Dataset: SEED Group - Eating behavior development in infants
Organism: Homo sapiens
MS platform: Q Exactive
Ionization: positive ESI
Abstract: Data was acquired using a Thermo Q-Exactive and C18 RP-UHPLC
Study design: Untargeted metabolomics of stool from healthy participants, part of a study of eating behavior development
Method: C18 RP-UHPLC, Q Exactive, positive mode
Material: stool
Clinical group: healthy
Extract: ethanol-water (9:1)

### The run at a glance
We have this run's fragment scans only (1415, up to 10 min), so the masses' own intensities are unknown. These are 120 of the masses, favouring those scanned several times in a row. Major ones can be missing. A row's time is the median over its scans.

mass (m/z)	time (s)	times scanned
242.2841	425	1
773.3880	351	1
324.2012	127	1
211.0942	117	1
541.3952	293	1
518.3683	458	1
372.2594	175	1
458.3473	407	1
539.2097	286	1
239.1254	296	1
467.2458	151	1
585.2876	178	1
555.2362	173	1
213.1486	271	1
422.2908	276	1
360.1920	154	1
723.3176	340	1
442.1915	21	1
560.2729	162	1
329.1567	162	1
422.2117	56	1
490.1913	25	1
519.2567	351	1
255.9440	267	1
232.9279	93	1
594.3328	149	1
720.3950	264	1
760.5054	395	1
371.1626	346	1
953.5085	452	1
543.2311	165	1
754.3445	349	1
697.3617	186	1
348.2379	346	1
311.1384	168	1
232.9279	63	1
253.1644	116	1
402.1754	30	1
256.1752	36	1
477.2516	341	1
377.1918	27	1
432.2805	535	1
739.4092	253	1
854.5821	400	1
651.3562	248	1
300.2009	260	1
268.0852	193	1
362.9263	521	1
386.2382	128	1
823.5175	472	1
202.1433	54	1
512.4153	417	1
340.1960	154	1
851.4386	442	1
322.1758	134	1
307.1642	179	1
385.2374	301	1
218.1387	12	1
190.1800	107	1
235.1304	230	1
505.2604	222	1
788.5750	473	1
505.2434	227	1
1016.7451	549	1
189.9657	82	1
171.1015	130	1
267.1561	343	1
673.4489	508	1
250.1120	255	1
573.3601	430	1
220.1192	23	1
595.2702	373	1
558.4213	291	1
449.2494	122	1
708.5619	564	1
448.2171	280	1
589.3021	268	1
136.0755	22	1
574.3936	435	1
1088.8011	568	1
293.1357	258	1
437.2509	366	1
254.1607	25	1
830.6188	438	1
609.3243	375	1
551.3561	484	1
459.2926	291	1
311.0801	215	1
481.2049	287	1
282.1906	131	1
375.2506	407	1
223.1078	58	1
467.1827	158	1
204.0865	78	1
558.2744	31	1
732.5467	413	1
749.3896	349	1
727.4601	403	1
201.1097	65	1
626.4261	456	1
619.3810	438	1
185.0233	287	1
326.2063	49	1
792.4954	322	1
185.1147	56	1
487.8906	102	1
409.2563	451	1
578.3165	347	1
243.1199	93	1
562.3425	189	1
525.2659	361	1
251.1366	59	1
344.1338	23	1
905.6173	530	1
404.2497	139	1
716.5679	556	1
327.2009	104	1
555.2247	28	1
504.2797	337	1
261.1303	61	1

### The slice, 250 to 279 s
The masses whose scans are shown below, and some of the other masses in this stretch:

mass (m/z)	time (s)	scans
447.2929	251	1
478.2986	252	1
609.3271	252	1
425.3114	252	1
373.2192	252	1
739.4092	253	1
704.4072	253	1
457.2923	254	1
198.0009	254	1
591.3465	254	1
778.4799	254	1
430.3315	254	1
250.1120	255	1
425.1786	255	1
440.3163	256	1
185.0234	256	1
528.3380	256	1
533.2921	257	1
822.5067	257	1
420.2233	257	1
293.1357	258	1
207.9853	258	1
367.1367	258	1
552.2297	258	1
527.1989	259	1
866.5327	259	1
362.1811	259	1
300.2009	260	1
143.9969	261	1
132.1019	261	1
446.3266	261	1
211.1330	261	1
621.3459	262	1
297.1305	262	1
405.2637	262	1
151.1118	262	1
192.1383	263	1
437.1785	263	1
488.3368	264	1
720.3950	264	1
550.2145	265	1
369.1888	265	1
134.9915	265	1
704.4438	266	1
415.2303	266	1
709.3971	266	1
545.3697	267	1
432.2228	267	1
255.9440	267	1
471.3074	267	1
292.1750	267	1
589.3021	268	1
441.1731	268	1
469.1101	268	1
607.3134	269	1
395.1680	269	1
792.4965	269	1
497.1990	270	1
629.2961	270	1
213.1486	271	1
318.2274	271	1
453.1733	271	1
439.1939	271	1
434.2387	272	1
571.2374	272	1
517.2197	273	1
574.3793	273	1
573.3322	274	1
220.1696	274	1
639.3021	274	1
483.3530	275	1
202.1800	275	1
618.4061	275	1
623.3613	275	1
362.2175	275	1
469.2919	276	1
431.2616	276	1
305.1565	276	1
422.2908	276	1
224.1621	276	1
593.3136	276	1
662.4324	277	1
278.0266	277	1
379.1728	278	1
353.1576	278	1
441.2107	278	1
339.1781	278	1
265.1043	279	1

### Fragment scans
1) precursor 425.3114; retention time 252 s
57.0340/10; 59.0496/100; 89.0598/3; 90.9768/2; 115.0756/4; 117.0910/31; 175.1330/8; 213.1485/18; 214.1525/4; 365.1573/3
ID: [M+H]+ of PPG (7) (C21H44O8); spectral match. CC(O)COC(C)COC(C)COC(C)COC(C)COC(C)COC(C)CO. (Organic oxygen compounds > Organooxygen compounds).
Annotated peaks: 57.0340: C3H5O+; 59.0496: C3H7O+; 89.0598: C4H9O2+ (piece *COC(C)CO); 115.0756: C6H11O2+; 117.0910: C6H13O2+; 175.1330: C9H19O3+

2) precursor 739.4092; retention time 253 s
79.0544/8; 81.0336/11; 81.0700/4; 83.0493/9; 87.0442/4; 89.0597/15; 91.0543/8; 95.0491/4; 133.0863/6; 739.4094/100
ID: C33H64NaO16+; most likely C33H64O16 as [M+Na]+. No structure assigned. This ion alone may not settle the call.
Annotated peaks: 79.0544: C6H7+; 81.0336: C5H5O+; 81.0700: C6H9+; 83.0493: C5H7O+; 87.0442: C4H7O2+; 89.0597: C4H9O2+; 91.0543: C7H7+; 95.0491: C6H7O+; 739.4094: C33H64NaO16+ (precursor)

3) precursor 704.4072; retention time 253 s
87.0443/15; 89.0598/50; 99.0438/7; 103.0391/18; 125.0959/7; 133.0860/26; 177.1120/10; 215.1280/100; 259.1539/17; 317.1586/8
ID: C31H62NO16+; most likely C31H58O16 as [M+NH4]+. No structure assigned. Class: Carboxylic acids and derivatives.
Possible structures for C31H58O16 [M+NH4]+ (probability): O=C(O)CCCCCCCC(=O)OCCOCCOCCOCCOCCOCCOCCOCCOCCOCCOCC(=O)O (in silico) (22%); something else (78%)
Annotated peaks: 87.0443: C4H7O2+; 89.0598: C4H9O2+; 99.0438: C5H7O2+; 103.0391: C4H7O3+; 125.0959: C8H13O+; 177.1120: C8H17O4+; 215.1280: C11H19O4+; 259.1539: C13H23O5+; 317.1586: C15H25O7+

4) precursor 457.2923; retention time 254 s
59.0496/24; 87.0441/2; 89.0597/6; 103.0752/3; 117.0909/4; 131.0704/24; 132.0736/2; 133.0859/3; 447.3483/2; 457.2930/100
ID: Best ion formula, uncertain: C26H42NaO5+. This ion alone may not settle the call.
Annotated peaks: 59.0496: C3H7O+; 87.0441: C4H7O2+; 103.0752: C5H11O2+; 117.0909: C6H13O2+; 131.0704: C6H11O3+; 457.2930: C26H42NaO5+ (precursor)

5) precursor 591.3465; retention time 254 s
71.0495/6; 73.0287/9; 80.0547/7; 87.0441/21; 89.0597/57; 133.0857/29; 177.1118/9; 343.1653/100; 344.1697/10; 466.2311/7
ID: Low-mass fragments fit 89.0597 C4H9O2+, 87.0441 C4H7O2+, 73.0287 C3H5O2+, 71.0495 C4H7O+.

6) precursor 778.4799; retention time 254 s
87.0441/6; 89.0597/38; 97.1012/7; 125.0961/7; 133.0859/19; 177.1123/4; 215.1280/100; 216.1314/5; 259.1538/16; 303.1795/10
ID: C35H72NO17+; most likely C35H68O17 as [M+NH4]+. No structure assigned.
Possible structures for C35H68O17 [M+NH4]+ (probability): O=C(O)CCCCCCCC(=O)OCCOCCOCCOCCOCCOCCOCCOCCOCCOCCOCCOCCOCCO (in silico) (22%); something else (78%)
Annotated peaks: 87.0441: C4H7O2+; 89.0597: C4H9O2+; 97.1012: C7H13+; 125.0961: C8H13O+; 215.1280: C11H19O4+; 259.1538: C13H23O5+; 303.1795: C15H27O6+

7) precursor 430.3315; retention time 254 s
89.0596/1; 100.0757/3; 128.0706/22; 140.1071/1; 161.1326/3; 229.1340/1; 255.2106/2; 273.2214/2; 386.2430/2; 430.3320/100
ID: Ion formula C27H44NO3+; adduct and structure open.
Annotated peaks: 100.0757: C5H10NO+; 128.0706: C6H10NO2+; 140.1071: C8H14NO+; 161.1326: C12H17+; 255.2106: C19H27+; 273.2214: C19H29O+; 430.3320: C27H44NO3+ (precursor)

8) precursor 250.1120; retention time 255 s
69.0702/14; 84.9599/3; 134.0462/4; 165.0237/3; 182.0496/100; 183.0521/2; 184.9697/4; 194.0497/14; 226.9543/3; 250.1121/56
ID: [M+H]+ of C11H15N5S; best candidate, uncertain: N-(3-methylbut-2-enyl)-2-methylsulfanyl-7H-purin-6-amine, CSc1nc(NCC=C(C)C)c2[nH]cnc2n1.
Possible structures for C11H15N5S [M+H]+ (probability): N-(3-methylbut-2-enyl)-2-methylsulfanyl-7H-purin-6-amine, CSc1nc(NCC=C(C)C)c2[nH]cnc2n1 (61%); something else (39%)
Annotated peaks: 69.0702: C5H9+; 134.0462: C5H4N5+; 182.0496: C6H8N5S+; 194.0497: C7H8N5S+; 250.1121: C11H16N5S+ (precursor)

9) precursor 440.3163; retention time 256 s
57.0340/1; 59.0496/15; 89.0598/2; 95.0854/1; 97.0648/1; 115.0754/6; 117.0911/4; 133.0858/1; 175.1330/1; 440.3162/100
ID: Best ion formula, uncertain: C28H42NO3+.
Annotated peaks: 57.0340: C3H5O+; 59.0496: C3H7O+; 95.0854: C7H11+; 97.0648: C6H9O+; 115.0754: C6H11O2+; 117.0911: C6H13O2+; 175.1330: C9H19O3+; 440.3162: C28H42NO3+ (precursor)

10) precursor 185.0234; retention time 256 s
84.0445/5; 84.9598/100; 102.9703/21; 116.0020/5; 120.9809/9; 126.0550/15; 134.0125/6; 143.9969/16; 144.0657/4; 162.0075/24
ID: Reads as calcium adduct ion (CaC5H9N2O3+).

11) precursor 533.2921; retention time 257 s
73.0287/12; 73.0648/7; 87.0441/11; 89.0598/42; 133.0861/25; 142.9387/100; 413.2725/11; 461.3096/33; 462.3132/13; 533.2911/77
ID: C24H46NaO11+; most likely C24H46O11 as [M+Na]+. No structure assigned. This ion alone may not settle the call.
Annotated peaks: 73.0287: C3H5O2+; 73.0648: C4H9O+; 87.0441: C4H7O2+; 89.0598: C4H9O2+; 533.2911: C24H46NaO11+ (precursor)

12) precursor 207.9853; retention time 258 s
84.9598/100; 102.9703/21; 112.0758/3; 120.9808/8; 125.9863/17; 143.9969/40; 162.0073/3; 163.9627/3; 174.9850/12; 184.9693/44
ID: Reads as inorganic or metal-containing ion.

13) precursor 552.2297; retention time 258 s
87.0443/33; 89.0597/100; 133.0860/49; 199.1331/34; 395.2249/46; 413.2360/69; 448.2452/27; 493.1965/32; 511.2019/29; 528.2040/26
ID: Low-mass fragments fit 89.0597 C4H9O2+, 87.0443 C4H7O2+.

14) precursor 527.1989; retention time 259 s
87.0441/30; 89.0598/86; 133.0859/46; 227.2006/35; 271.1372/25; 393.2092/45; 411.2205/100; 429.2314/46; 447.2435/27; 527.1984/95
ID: Precursor loses SO3 to 447.2435. Low-mass fragments fit 89.0598 C4H9O2+, 87.0441 C4H7O2+. Tentative formulas, best first: C23H35N4O6S2+, score 0.35.

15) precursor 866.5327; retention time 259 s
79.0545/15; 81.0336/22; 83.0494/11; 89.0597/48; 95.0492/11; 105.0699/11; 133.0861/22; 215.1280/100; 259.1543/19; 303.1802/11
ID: C39H80NO19+; most likely C39H76O19 as [M+NH4]+. No structure assigned. A better scan would help confirm this.
Possible structures for C39H76O19 [M+NH4]+ (probability): O=C(O)CCCCCCCC(=O)OCCOCCOCCOCCOCCOCCOCCOCCOCCOCCOCCOCCOCCOCCOCCO (in silico) (17%); something else (83%)
Annotated peaks: 79.0545: C6H7+; 81.0336: C5H5O+; 83.0494: C5H7O+; 89.0597: C4H9O2+; 95.0492: C6H7O+; 105.0699: C8H9+; 215.1280: C11H19O4+; 259.1543: C13H23O5+; 303.1802: C15H27O6+

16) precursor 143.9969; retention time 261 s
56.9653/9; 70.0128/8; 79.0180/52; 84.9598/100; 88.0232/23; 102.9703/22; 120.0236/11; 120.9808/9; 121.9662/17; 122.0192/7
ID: Reads as inorganic or metal-containing ion. A better scan would help confirm this.

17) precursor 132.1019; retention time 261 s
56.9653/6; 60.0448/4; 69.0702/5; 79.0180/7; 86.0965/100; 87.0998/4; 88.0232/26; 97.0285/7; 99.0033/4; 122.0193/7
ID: [M+H]+ of C6H13NO2; a weak lead is Leucine, CC(C)CC(N)C(=O)O or something close to it. Class: Carboxylic acids and derivatives.
Annotated peaks: 69.0702: C5H9+; 86.0965: C5H12N+

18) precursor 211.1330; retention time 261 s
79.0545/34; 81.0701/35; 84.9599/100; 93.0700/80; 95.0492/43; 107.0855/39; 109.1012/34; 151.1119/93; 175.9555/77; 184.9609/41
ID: Precursor loses C2H4O2 to 151.1119. Low-mass fragments fit 151.1119 C10H15O+, 109.1012 C8H13+, 107.0855 C8H11+, 95.0492 C6H7O+, 93.0700 C7H9+, 81.0701 C6H9+, 79.0545 C6H7+.

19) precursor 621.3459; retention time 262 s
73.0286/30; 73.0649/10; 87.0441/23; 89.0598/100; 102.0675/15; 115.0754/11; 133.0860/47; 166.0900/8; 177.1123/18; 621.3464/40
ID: Best ion formula, uncertain: C28H54NaO13+. This ion alone may not settle the call.
Annotated peaks: 73.0286: C3H5O2+; 73.0649: C4H9O+; 87.0441: C4H7O2+; 89.0598: C4H9O2+; 115.0754: C6H11O2+; 177.1123: C8H17O4+; 621.3464: C28H54NaO13+ (precursor)

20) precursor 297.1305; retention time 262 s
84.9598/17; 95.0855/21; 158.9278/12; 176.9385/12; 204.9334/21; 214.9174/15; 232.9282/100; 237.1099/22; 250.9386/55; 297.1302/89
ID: Reads as inorganic or metal-containing ion.

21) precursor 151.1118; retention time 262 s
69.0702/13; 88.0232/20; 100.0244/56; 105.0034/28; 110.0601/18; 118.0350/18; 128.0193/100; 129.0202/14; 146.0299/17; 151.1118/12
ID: Ion formula C10H15O+; adduct and structure open. Some main peaks are unassigned, so the spectrum may be mixed.

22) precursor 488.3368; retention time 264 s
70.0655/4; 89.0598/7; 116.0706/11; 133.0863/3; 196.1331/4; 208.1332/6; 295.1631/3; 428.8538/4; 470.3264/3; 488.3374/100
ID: C29H46NO5+; most likely C29H45NO5 as [M+H]+. No structure assigned. Class: Steroids and steroid derivatives.
Possible structures for C29H45NO5 [M+H]+ (probability): 7-oxoprolinolithocholic acid, CC(CCC(=O)N1CCCC1C(=O)O)C1CCC2C3C(=O)CC4CC(O)CCC4(C)C3CCC12C (24%); CC(CCC(=O)O)C1CCC2C3C(=O)CC4CC(N5CCCC5C(=O)O)CCC4(C)C3CCC12C (in silico) (4%); CC(CCC(=O)N1CCCC1C(=O)O)C1CCC2C3CCC4CC(=O)CCC4(C)C3CC(O)C12C (in silico) (3%); something else (69%)
Annotated peaks: 70.0655: C4H8N+; 116.0706: C5H10NO2+; 196.1331: C11H18NO2+; 208.1332: C12H18NO2+; 470.3264: C29H44NO4+; 488.3374: C29H46NO5+ (precursor)

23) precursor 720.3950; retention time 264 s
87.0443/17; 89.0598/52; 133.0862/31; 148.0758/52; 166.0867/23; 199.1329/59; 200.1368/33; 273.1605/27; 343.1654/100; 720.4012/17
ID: Low-mass fragments fit 166.0867 C9H12NO2+, 89.0598 C4H9O2+, 87.0443 C4H7O2+.

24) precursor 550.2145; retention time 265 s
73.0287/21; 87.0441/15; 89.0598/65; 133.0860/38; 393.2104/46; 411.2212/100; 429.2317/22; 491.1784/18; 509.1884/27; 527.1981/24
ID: Low-mass fragments fit 89.0598 C4H9O2+, 87.0441 C4H7O2+, 73.0287 C3H5O2+.

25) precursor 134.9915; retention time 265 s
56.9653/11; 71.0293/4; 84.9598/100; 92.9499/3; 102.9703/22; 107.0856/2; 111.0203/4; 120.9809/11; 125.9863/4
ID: Reads as inorganic or metal-containing ion. A better scan would help confirm this.

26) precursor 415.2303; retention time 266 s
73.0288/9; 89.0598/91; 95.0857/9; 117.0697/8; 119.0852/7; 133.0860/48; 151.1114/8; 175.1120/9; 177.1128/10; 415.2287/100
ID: Low-mass fragments fit 151.1114 C10H15O+, 119.0852 C9H11+, 117.0697 C9H9+, 95.0857 C7H11+, 89.0598 C4H9O2+, 73.0288 C3H5O2+.

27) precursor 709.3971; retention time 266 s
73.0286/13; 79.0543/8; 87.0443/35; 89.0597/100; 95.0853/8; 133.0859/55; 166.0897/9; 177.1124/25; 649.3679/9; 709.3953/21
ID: C32H62NaO15+; most likely C32H62O15 as [M+Na]+. No structure assigned. A better scan would help confirm this.
Possible structures for C32H62O15 [M+Na]+ (probability): CCCCCCCC(=O)OCCOCCOCCOCCOCCOCCOCCOCCOCCOCCOCCOCC(=O)O (15%); CCCCC(CC)C(=O)OCCOCCOCCOCCOCCOCCOCCOCCOCCOCCOCCOCC(=O)O (11%); something else (74%)
Annotated peaks: 73.0286: C3H5O2+; 79.0543: C6H7+; 87.0443: C4H7O2+; 89.0597: C4H9O2+; 95.0853: C7H11+; 177.1124: C8H17O4+; 709.3953: C32H62NaO15+ (precursor)

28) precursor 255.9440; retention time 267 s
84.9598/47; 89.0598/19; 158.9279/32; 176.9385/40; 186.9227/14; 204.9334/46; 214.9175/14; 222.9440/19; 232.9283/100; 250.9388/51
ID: Reads as inorganic or metal-containing ion.

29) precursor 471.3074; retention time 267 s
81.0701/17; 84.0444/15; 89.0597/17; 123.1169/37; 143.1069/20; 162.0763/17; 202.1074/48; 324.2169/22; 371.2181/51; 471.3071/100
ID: Best ion formula, uncertain: C24H43N2O7+. A better scan would help confirm this.
Annotated peaks: 81.0701: C6H9+; 84.0444: C4H6NO+; 123.1169: C9H15+; 143.1069: C8H15O2+; 162.0763: C6H12NO4+; 202.1074: C9H16NO4+; 324.2169: C18H30NO4+; 371.2181: C18H31N2O6+; 471.3071: C24H43N2O7+ (precursor)

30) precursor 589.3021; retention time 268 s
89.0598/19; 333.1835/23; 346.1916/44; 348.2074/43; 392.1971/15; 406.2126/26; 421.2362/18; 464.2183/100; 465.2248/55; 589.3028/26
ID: C33H41N4O6+; most likely C33H40N4O6 as [M+H]+. No structure assigned. Class: Tetrapyrroles and derivatives.
Possible structures for C33H40N4O6 [M+H]+ (probability): CC=C1C(=CC2=NC(=Cc3[nH]c(CC4NC(=O)C(CC)=C4C)c(C)c3CCC(=O)O)C(CCC(=O)O)=C2C)NC(=O)C1C (in silico) (10%); something else (90%)
Annotated peaks: 333.1835: C21H23N3O+•; 346.1916: C22H24N3O+; 348.2074: C22H26N3O+; 392.1971: C23H26N3O3+; 406.2126: C24H28N3O3+; 464.2183: C26H30N3O5+; 465.2248: C26H31N3O5+•; 589.3028: C33H41N4O6+ (precursor)

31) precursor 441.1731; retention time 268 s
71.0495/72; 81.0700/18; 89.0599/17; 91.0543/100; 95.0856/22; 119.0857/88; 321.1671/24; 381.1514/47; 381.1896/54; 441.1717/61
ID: Precursor loses C2H4O2 to 381.1514. Low-mass fragments fit 119.0857 C9H11+, 95.0856 C7H11+, 91.0543 C7H7+, 89.0599 C4H9O2+, 81.0700 C6H9+, 71.0495 C4H7O+. Tentative formulas, best first: C19H30NaO10+, score 0.49; C25H29O5S+, score 0.21.

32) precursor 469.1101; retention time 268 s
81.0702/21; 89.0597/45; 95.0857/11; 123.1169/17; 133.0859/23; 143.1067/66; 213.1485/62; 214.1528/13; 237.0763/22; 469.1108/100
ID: Low-mass fragments fit 143.1067 C8H15O2+, 123.1169 C9H15+, 95.0857 C7H11+, 89.0597 C4H9O2+, 81.0702 C6H9+. Tentative formulas, best first: C22H22NaO10+, score 0.23; C19H26KO11+, score 0.11.

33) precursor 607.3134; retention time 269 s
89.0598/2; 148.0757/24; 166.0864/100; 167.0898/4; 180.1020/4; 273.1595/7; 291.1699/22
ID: Best ion formula, uncertain: C33H43N4O7+. Class: Tetrapyrroles and derivatives.
Annotated peaks: 148.0757: C9H10NO+; 166.0864: C9H12NO2+; 180.1020: C10H14NO2+; 273.1595: C16H21N2O2+; 291.1699: C16H23N2O3+

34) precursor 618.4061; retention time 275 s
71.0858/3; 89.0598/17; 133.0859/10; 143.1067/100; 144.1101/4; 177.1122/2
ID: [M+NH4]+ of C28H56O13, probably CCCCCC(=O)OCCOCCOCCOCCOCCOCCOCCOCCOCCOCCOCCO.
Possible structures for C28H56O13 [M+NH4]+ (probability): CCCCCC(=O)OCCOCCOCCOCCOCCOCCOCCOCCOCCOCCOCCO (72%); CCC(C)(C)C(=O)OCCOCCOCCOCCOCCOCCOCCOCCOCCOCCOCCO (3%); something else (25%)
Annotated peaks: 89.0598: C4H9O2+ (piece *CCOCCO); 143.1067: C8H15O2+ (piece *CCOC(=O)CCCCC)

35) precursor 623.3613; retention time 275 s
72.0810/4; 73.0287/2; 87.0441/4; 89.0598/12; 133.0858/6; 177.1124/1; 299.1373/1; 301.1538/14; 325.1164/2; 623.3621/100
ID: Comes out with scan 34, and the two masses fit one molecule, C28H56O13, as [M+NH4]+ there and [M+Na]+ here. The ion is then C28H56NaO13+.
Annotated peaks: 73.0287: C3H5O2+; 87.0441: C4H7O2+; 89.0598: C4H9O2+; 177.1124: C8H17O4+; 623.3621: C28H56NaO13+ (precursor)

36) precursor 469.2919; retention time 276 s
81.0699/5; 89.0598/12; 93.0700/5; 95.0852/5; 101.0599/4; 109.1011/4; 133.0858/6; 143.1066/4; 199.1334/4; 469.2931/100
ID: Low-mass fragments fit 143.1066 C8H15O2+, 109.1011 C8H13+, 101.0599 C5H9O2+, 95.0852 C7H11+, 93.0700 C7H9+, 89.0598 C4H9O2+, 81.0699 C6H9+.

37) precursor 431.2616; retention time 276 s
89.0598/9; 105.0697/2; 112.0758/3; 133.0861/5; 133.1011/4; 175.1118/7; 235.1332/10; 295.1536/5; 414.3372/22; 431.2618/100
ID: Best ion formula, uncertain: C20H40NaO8+. This ion alone may not settle the call.
Annotated peaks: 89.0598: C4H9O2+; 105.0697: C8H9+; 175.1118: C12H15O+; 235.1332: C14H19O3+; 431.2618: C20H40NaO8+ (precursor)

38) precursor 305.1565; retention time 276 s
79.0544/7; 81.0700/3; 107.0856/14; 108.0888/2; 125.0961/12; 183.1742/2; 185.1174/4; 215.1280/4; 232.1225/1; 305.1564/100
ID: [M+Na]+ of C12H26O7, probably Hexaethylene glycol, OCCOCCOCCOCCOCCOCCO. This ion alone may not settle the call.
Annotated peaks: 79.0544: C6H7+; 81.0700: C6H9+; 107.0856: C8H11+; 125.0961: C8H13O+; 185.1174: C10H17O3+; 215.1280: C11H19O4+; 305.1564: C12H26NaO7+ (precursor)

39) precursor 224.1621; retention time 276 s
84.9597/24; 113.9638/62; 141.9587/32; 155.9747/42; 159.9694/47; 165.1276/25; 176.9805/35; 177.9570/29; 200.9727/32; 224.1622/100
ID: Ion formula C11H23NNaO2+; adduct and structure open. This ion alone may not settle the call. Some main peaks are unassigned, so the spectrum may be mixed.

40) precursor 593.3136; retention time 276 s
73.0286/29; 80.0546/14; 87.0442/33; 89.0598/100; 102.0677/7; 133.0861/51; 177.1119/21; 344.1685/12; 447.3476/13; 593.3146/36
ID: Low-mass fragments fit 89.0598 C4H9O2+, 87.0442 C4H7O2+, 73.0286 C3H5O2+.

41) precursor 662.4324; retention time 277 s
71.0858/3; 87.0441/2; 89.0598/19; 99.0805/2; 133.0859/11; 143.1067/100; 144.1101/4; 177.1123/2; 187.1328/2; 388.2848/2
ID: [M+NH4]+ of C30H60O14, probably CCCCCC(=O)OCCOCCOCCOCCOCCOCCOCCOCCOCCOCCOCCOCCO. Class: Fatty Acyls.
Possible structures for C30H60O14 [M+NH4]+ (probability): CCCCCC(=O)OCCOCCOCCOCCOCCOCCOCCOCCOCCOCCOCCOCCO (74%); something else (26%)
Annotated peaks: 89.0598: C4H9O2+ (piece *CCOCCO); 143.1067: C8H15O2+ (piece *CCOC(=O)CCCCC)

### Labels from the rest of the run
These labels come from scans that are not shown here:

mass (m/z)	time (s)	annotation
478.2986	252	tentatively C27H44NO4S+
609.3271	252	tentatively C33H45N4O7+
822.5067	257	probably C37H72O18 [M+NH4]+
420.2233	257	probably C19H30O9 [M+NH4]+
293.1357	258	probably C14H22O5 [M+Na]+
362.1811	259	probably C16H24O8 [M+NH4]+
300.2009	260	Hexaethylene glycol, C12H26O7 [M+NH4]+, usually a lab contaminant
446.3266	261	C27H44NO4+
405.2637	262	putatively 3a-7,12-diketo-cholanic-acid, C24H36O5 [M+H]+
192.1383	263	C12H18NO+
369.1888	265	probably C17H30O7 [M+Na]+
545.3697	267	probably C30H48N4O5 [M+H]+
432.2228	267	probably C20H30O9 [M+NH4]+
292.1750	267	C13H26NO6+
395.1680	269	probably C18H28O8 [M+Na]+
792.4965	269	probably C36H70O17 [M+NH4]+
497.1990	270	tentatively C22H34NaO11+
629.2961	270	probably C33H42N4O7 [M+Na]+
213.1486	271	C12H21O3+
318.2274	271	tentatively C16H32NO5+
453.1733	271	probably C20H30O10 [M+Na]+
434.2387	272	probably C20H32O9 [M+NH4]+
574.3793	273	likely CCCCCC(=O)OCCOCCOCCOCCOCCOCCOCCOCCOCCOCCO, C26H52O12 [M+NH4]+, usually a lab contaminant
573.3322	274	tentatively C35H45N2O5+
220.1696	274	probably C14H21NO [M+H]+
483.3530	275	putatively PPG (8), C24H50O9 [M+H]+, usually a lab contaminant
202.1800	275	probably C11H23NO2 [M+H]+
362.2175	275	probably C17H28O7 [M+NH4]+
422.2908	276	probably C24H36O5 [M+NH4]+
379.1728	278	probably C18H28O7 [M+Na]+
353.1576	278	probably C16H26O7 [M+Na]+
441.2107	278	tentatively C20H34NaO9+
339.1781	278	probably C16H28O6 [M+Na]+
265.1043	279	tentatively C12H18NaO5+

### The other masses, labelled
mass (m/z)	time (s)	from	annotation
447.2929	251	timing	probably [M+Na]+ of the molecule that gives 425.3114 (putatively PPG (7)), usually a lab contaminant
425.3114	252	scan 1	putatively PPG (7), C21H44O8 [M+H]+, usually a lab contaminant
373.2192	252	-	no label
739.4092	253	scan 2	probably C33H64O16 [M+Na]+
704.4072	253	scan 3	probably C31H58O16 [M+NH4]+
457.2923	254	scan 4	tentatively C26H42NaO5+
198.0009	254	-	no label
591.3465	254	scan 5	no label
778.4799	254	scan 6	probably C35H68O17 [M+NH4]+
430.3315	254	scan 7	C27H44NO3+
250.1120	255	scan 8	tentatively N-(3-methylbut-2-enyl)-2-methylsulfanyl-7H-purin-6-amine, C11H15N5S [M+H]+
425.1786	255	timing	probably [M+Na]+ of the molecule that gives 420.2233 (C19H30O9)
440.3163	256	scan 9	tentatively C28H42NO3+
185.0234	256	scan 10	probably a calcium adduct ion
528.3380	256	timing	probably [M+NH4]+ of the molecule that gives 533.2921 (C24H46O11)
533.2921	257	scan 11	probably C24H46O11 [M+Na]+
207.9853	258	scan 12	probably an inorganic or metal-containing ion
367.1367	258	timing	probably [M+Na]+ of the molecule that gives 362.1811 (C16H24O8)
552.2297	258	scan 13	no label
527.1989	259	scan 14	no label
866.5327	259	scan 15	probably C39H76O19 [M+NH4]+
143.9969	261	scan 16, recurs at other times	probably an inorganic or metal-containing ion (perhaps background, or a peak's tail)
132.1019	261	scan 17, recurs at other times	tentatively Leucine or an isomer, C6H13NO2 [M+H]+ (perhaps background, or a peak's tail)
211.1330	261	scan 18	no label
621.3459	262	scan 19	tentatively C28H54NaO13+
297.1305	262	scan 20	probably an inorganic or metal-containing ion
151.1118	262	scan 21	probably C10H15O+ (the spectrum may be mixed)
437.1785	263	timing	probably [M+Na]+ of the molecule that gives 432.2228 (C20H30O9)
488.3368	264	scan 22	probably C29H45NO5 [M+H]+
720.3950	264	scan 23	no label
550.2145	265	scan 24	no label
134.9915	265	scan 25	probably an inorganic or metal-containing ion
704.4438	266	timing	probably [M+NH4]+ of the molecule that gives 709.3971 (C32H62O15)
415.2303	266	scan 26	no label
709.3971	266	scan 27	probably C32H62O15 [M+Na]+
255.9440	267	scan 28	probably an inorganic or metal-containing ion
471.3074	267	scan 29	tentatively C24H43N2O7+
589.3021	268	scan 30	probably C33H40N4O6 [M+H]+
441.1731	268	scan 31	no label
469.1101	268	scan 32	no label
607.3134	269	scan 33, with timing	probably [M+H]+ of the molecule that gives 629.2961 (C33H42N4O7)
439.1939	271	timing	probably [M+Na]+ of the molecule that gives 434.2387 (C20H32O9)
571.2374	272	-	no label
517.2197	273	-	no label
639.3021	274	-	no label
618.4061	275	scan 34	likely CCCCCC(=O)OCCOCCOCCOCCOCCOCCOCCOCCOCCOCCOCCO, C28H56O13 [M+NH4]+, usually a lab contaminant
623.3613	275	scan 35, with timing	probably [M+Na]+ of the molecule that gives 618.4061 (likely CCCCCC(=O)OCCOCCOCCOCCOCCOCCOCCOCCOCCOCCOCCO), usually a lab contaminant
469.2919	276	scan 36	no label
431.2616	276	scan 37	tentatively C20H40NaO8+
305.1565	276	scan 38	likely Hexaethylene glycol, C12H26O7 [M+Na]+, usually a lab contaminant
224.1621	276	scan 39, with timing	probably [M+Na]+ of the molecule that gives 202.1800 (C11H23NO2)
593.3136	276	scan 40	no label
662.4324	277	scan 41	likely CCCCCC(=O)OCCOCCOCCOCCOCCOCCOCCOCCOCCOCCOCCOCCO, C30H60O14 [M+NH4]+, usually a lab contaminant
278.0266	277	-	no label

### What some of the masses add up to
- At 252 s, 2 masses probably come from one molecule, putatively PPG (7) (C21H44O8), usually a lab contaminant: 425.3114 [M+H]+ and 447.2929 [M+Na]+.
- At 257 s, 2 masses probably come from one molecule, C24H46O11: 533.2921 [M+Na]+ and 528.3380 [M+NH4]+.
- At 257 s, 2 masses probably come from one molecule, C19H30O9: 420.2233 [M+NH4]+ and 425.1786 [M+Na]+.
- At 259 s, 2 masses probably come from one molecule, C16H24O8: 362.1811 [M+NH4]+ and 367.1367 [M+Na]+.
- At 266 s, 2 masses probably come from one molecule, C32H62O15: 709.3971 [M+Na]+ and 704.4438 [M+NH4]+.
- At 267 s, 2 masses probably come from one molecule, C20H30O9: 432.2228 [M+NH4]+ and 437.1785 [M+Na]+.
- At 270 s, 2 masses probably come from one molecule, C33H42N4O7: 629.2961 [M+Na]+ and 607.3134 [M+H]+.
- At 272 s, 2 masses probably come from one molecule, C20H32O9: 434.2387 [M+NH4]+ and 439.1939 [M+Na]+.
- At 275 s, 2 masses probably come from one molecule, C11H23NO2: 202.1800 [M+H]+ and 224.1621 [M+Na]+.
- At 275 s, 2 masses probably come from one molecule, likely CCCCCC(=O)OCCOCCOCCOCCOCCOCCOCCOCCOCCOCCOCCO (C28H56O13), usually a lab contaminant: 618.4061 [M+NH4]+ and 623.3613 [M+Na]+.